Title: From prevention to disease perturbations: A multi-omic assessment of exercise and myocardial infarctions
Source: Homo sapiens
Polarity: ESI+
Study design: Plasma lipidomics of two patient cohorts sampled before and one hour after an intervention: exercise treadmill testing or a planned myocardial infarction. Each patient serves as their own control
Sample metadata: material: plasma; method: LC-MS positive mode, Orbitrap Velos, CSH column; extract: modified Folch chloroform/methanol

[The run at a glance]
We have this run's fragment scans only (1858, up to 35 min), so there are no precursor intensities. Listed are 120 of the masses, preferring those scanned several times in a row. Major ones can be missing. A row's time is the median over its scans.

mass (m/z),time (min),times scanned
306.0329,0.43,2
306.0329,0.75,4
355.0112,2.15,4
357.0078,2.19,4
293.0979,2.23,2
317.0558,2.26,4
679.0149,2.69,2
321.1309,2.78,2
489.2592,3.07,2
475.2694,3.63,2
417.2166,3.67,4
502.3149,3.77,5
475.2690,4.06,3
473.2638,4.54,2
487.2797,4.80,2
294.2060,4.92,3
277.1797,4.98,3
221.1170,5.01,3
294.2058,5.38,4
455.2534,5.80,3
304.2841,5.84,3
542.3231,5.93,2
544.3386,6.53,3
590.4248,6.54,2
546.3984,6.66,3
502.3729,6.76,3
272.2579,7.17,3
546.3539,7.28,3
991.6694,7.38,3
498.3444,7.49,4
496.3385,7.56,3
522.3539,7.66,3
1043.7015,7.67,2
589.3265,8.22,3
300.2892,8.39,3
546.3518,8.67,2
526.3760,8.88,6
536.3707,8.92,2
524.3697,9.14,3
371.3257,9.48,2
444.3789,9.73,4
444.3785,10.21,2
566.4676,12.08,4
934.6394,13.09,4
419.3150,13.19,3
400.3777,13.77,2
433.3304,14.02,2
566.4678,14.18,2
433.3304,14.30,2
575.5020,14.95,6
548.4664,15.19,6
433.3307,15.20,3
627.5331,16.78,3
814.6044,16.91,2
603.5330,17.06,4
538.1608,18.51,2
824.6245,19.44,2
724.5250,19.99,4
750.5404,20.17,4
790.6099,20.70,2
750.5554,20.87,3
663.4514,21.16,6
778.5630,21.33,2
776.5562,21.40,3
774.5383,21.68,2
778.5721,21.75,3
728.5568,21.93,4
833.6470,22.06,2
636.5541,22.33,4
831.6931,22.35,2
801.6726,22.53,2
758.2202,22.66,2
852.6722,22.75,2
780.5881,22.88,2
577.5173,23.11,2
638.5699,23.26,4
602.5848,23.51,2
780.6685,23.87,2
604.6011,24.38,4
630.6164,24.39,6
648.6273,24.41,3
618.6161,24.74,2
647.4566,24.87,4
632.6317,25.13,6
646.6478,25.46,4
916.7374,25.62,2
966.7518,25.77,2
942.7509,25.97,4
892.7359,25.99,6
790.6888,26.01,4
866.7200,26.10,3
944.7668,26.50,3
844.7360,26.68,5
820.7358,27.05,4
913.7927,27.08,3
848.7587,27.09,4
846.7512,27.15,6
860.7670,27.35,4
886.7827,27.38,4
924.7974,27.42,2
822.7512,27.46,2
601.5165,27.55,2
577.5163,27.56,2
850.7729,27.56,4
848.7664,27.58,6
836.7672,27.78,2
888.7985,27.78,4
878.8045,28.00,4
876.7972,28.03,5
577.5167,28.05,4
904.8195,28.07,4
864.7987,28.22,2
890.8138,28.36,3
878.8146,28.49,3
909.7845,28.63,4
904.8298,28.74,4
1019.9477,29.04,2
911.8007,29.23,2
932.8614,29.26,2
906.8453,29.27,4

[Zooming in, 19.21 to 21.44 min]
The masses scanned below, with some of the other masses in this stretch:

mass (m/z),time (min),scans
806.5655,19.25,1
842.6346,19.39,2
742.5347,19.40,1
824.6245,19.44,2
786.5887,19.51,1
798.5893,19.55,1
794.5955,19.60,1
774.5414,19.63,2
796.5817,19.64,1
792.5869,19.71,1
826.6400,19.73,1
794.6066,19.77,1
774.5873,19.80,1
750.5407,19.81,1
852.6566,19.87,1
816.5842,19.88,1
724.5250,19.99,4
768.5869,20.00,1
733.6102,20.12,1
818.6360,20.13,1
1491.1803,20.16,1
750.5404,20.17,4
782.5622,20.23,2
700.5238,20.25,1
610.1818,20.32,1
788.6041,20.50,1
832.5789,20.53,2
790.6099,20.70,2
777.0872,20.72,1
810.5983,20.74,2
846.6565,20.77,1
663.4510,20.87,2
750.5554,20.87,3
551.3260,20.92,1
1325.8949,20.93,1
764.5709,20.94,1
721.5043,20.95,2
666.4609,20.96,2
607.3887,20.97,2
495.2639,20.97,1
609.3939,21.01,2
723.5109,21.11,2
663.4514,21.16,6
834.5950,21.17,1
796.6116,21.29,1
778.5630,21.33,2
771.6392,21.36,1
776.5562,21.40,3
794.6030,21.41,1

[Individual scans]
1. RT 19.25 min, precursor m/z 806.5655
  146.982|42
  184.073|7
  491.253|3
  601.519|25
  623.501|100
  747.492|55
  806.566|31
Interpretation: Probably PC 36:3, C44H82NO8P, as [M+Na]+.
Annotated peaks: 146.982 = C2H5NaO4P+; 747.492 = C41H73NaO8P+ loss of C3H9N; 806.566 = C44H82NNaO8P+ (precursor)

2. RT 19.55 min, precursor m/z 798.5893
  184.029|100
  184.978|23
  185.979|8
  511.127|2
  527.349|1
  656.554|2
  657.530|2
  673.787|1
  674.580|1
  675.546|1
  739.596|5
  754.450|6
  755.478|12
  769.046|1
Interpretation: Tentative composition C45H83NO8P+. The selected precursor is its M+2 isotope peak.

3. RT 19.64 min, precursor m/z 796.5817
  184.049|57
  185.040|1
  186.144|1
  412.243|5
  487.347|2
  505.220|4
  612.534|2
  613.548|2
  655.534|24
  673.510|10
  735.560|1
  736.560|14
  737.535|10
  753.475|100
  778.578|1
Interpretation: Tentative composition C45H83NO8P+. A better scan would help confirm this. Some main peaks are unassigned, so the spectrum may be mixed.

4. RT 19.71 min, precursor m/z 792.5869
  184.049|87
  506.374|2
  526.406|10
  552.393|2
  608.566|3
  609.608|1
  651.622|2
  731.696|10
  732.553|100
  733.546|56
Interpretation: Tentative composition C46H83NO7P+. A better scan would help confirm this.

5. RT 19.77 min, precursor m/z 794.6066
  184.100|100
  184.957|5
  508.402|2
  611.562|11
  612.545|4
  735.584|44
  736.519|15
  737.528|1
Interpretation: The ion is C46H85NO7P+. A better scan would help confirm this.

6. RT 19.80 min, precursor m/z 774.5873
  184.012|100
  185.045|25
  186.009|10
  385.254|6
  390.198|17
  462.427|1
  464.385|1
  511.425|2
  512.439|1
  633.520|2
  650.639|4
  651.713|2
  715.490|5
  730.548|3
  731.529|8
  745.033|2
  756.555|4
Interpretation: Tentative composition C46H80NO8+. A better scan would help confirm this. Some main peaks are unassigned, so the spectrum may be mixed.

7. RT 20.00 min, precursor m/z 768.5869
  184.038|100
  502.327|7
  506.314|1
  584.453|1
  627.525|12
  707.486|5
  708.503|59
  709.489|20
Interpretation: Tentative composition C44H83NO7P+.

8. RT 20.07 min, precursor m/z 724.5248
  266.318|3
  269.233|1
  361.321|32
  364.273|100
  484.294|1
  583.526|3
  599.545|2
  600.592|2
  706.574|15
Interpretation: Tentative composition C41H75NO7P+. A better scan would help confirm this.

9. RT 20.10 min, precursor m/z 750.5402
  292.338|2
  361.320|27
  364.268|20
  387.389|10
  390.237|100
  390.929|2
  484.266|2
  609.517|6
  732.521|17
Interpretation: Tentative composition C43H77NO7P+. A better scan would help confirm this.

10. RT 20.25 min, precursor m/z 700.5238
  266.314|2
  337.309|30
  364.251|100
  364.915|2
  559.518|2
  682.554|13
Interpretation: Tentatively the lipid PE 34:1 (C39H76NO8P, [M+H-H2O]+).
Annotated peaks: 337.309 = C22H41O2+

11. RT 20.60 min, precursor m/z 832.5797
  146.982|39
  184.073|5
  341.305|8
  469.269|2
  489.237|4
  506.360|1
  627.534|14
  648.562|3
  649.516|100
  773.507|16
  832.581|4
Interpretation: Tentatively the lipid PC 38:4 (C46H84NO8P, [M+Na]+).
Annotated peaks: 146.982 = C2H5NaO4P+; 341.305 = C21H41O3+; 489.237 = C25H39NaO6P+; 773.507 = C43H75NaO8P+ loss of C3H9N; 832.581 = C46H84NNaO8P+ (precursor)

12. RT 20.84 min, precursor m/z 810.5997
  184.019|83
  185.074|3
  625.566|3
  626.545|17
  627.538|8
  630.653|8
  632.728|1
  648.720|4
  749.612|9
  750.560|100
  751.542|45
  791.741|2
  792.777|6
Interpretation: The ion is C46H85NO8P+. A better scan would help confirm this. Some main peaks are unassigned, so the spectrum may be mixed.

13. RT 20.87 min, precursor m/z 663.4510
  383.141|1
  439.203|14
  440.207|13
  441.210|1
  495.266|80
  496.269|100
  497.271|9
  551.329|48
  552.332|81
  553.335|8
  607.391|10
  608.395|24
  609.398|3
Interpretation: The ion is C42H64O4P+.

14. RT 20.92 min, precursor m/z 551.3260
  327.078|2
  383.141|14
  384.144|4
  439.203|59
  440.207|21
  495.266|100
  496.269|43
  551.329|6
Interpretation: Ion C34H48O4P+, likely [M+H]+ of C34H47O4P; structure open.
Annotated peaks: 383.141 = C22H24O4P+; 439.203 = C26H32O4P+; 495.266 = C30H40O4P+ loss of C4H8; 551.329 = C34H48O4P+ (precursor)
Chance of each structure for C34H47O4P [M+H]+: bis(2,4-ditert-butylphenyl) phenyl phosphate, CC(C)(C)c1ccc(OP(=O)(Oc2ccccc2)Oc2ccc(C(C)(C)C)cc2C(C)(C)C)c(C(C)(C)C)c1, p=0.28; CC(C)(C)c1ccc(OP(=O)(Oc2ccc(C(C)(C)C)cc2)Oc2ccc(C(C)(C)C)cc2C(C)(C)C)cc1 (in silico), p=0.03; something else, p=0.69

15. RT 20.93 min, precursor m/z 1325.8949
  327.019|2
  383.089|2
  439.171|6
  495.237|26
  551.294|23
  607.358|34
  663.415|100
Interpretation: Tentative composition C84H127O8P2+. This ion alone may not settle the call. Some main peaks are unassigned, so the spectrum may be mixed.

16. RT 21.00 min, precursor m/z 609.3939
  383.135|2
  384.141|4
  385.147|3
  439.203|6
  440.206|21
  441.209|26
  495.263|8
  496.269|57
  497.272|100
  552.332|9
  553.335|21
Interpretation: Tentative composition C38H56O4P+. The selected precursor is its M+2 isotope peak.

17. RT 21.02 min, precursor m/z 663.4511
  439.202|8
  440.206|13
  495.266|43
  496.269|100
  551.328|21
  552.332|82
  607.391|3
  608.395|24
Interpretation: Likely Tris(2,4-di-tert-butylphenyl)phosphate, CC(C)(C)c1ccc(OP(=O)(Oc2ccc(C(C)(C)C)cc2C(C)(C)C)Oc2ccc(C(C)(C)C)cc2C(C)(C)C)c(C(C)(C)C)c1 (C42H63O4P, [M+H]+).

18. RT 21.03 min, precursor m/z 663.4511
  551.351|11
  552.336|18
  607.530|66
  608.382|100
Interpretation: The ion is C42H64O4P+. A better scan would help confirm this. Some main peaks are unassigned, so the spectrum may be mixed.

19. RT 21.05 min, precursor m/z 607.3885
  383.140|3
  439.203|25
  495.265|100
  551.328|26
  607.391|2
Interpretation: Ion C38H56O4P+, likely [M+H]+ of C38H55O4P; structure open. Class: Organic phosphoric acids and derivatives.
Annotated peaks: 439.203 = C26H32O4P+; 495.265 = C30H40O4P+; 551.328 = C34H48O4P+ loss of C4H8; 607.391 = C38H56O4P+ (precursor)
Chance of each structure for C38H55O4P [M+H]+: CC(C)(C)c1ccc(OP(=O)(Oc2ccc(C(C)(C)C)cc2C(C)(C)C)Oc2ccc(C(C)(C)C)cc2C(C)(C)C)cc1 (in silico), p=0.16; (2-tert-butylphenyl) bis(2,4-ditert-butylphenyl) phosphate, CC(C)(C)c1ccc(OP(=O)(Oc2ccccc2C(C)(C)C)Oc2ccc(C(C)(C)C)cc2C(C)(C)C)c(C(C)(C)C)c1, p=0.04; something else, p=0.80

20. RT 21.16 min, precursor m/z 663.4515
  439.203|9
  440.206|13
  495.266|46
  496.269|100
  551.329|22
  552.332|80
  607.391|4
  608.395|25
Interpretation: Likely Tris(2,4-di-tert-butylphenyl)phosphate, CC(C)(C)c1ccc(OP(=O)(Oc2ccc(C(C)(C)C)cc2C(C)(C)C)Oc2ccc(C(C)(C)C)cc2C(C)(C)C)c(C(C)(C)C)c1 (C42H63O4P, [M+H]+).

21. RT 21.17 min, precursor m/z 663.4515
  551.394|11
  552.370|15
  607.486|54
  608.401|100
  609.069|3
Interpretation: The ion is C42H64O4P+. A better scan would help confirm this.

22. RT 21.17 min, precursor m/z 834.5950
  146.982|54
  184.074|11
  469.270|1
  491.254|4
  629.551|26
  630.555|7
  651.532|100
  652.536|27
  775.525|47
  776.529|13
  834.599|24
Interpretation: Tentative composition C46H86NNaO8P+. Class: Glycerophospholipids.
Annotated peaks: 146.982 = C2H5NaO4P+; 491.254 = C25H41NaO6P+; 629.551 = C41H73O4+; 775.525 = C43H77NaO8P+ loss of C3H9N; 834.599 = C46H86NNaO8P+ (precursor)

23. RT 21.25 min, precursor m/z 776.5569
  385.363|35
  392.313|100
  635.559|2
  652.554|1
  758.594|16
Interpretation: Tentative composition C45H79NO7P+.

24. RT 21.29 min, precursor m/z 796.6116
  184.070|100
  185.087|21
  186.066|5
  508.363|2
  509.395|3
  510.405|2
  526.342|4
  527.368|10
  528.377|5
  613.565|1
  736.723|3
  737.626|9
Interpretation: Tentative composition C46H85NO7P+. The selected precursor is its M+2 isotope peak.

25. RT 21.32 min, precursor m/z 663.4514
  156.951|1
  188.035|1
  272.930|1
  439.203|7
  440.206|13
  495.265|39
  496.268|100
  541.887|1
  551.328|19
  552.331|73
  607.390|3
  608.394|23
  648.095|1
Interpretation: Likely Tris(2,4-di-tert-butylphenyl)phosphate, CC(C)(C)c1ccc(OP(=O)(Oc2ccc(C(C)(C)C)cc2C(C)(C)C)Oc2ccc(C(C)(C)C)cc2C(C)(C)C)c(C(C)(C)C)c1 (C42H63O4P, [M+H]+).

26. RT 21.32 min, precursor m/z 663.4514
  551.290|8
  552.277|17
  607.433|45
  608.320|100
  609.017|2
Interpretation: The ion is C42H64O4P+. A better scan would help confirm this. Some main peaks are unassigned, so the spectrum may be mixed.

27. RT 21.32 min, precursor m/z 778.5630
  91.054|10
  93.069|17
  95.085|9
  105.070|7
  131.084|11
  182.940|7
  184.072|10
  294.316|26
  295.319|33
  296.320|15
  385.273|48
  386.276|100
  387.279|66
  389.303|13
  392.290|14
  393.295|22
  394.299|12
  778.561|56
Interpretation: Tentative composition C45H79NO7P+. The selected precursor is its M+2 isotope peak.

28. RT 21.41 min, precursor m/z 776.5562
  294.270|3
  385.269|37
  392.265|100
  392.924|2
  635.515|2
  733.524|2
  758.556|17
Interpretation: Tentative composition C45H79NO7P+.

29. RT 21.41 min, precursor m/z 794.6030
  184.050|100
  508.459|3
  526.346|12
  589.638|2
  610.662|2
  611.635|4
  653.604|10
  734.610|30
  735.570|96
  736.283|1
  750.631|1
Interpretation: Tentative composition C46H85NO7P+. Class: Glycerophospholipids. A better scan would help confirm this.
Annotated peaks: 735.570 = C44H80O6P+ loss of C2H5NO

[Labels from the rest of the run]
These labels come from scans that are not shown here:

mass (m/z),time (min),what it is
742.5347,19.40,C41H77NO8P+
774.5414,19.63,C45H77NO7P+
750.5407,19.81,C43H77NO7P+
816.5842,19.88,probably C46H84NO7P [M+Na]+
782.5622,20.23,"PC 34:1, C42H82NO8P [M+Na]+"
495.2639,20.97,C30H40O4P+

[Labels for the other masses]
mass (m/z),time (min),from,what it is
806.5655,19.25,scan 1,"likely PC 36:3, C44H82NO8P [M+Na]+"
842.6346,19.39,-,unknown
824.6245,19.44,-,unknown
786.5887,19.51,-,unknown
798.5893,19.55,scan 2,perhaps an isotope peak of C45H83NO8P+
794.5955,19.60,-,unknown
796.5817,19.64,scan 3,tentatively C45H83NO8P+ (the spectrum may be mixed)
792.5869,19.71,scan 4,tentatively C46H83NO7P+
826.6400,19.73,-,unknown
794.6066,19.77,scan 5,probably C46H85NO7P+
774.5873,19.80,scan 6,tentatively C46H80NO8+ (the spectrum may be mixed)
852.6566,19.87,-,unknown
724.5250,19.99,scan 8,tentatively C41H75NO7P+
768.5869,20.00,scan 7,tentatively C44H83NO7P+
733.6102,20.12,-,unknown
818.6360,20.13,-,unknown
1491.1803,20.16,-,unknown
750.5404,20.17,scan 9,tentatively C43H77NO7P+
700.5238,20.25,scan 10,"tentatively PE 34:1, C39H76NO8P [M+H-H2O]+"
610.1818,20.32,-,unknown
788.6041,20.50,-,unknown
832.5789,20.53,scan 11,"tentatively PC 38:4, C46H84NO8P [M+Na]+"
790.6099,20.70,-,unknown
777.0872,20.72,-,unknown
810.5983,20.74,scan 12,probably C46H85NO8P+ (the spectrum may be mixed)
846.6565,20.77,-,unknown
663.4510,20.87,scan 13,probably C42H64O4P+
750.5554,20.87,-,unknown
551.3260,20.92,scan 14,probably C34H47O4P [M+H]+
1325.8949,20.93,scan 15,tentatively C84H127O8P2+ (the spectrum may be mixed)
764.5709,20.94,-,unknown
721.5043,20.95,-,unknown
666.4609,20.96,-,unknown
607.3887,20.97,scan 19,probably C38H55O4P [M+H]+
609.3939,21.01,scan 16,perhaps an isotope peak of C38H56O4P+
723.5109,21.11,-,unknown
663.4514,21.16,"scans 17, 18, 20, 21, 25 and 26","likely Tris(2,4-di-tert-butylphenyl)phosphate, C42H63O4P [M+H]+, usually a lab contaminant"
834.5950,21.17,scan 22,tentatively C46H86NNaO8P+
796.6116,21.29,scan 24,perhaps an isotope peak of C46H85NO7P+
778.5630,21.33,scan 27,perhaps an isotope peak of C45H79NO7P+
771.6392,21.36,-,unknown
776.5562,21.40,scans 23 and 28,tentatively C45H79NO7P+
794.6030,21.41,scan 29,tentatively C46H85NO7P+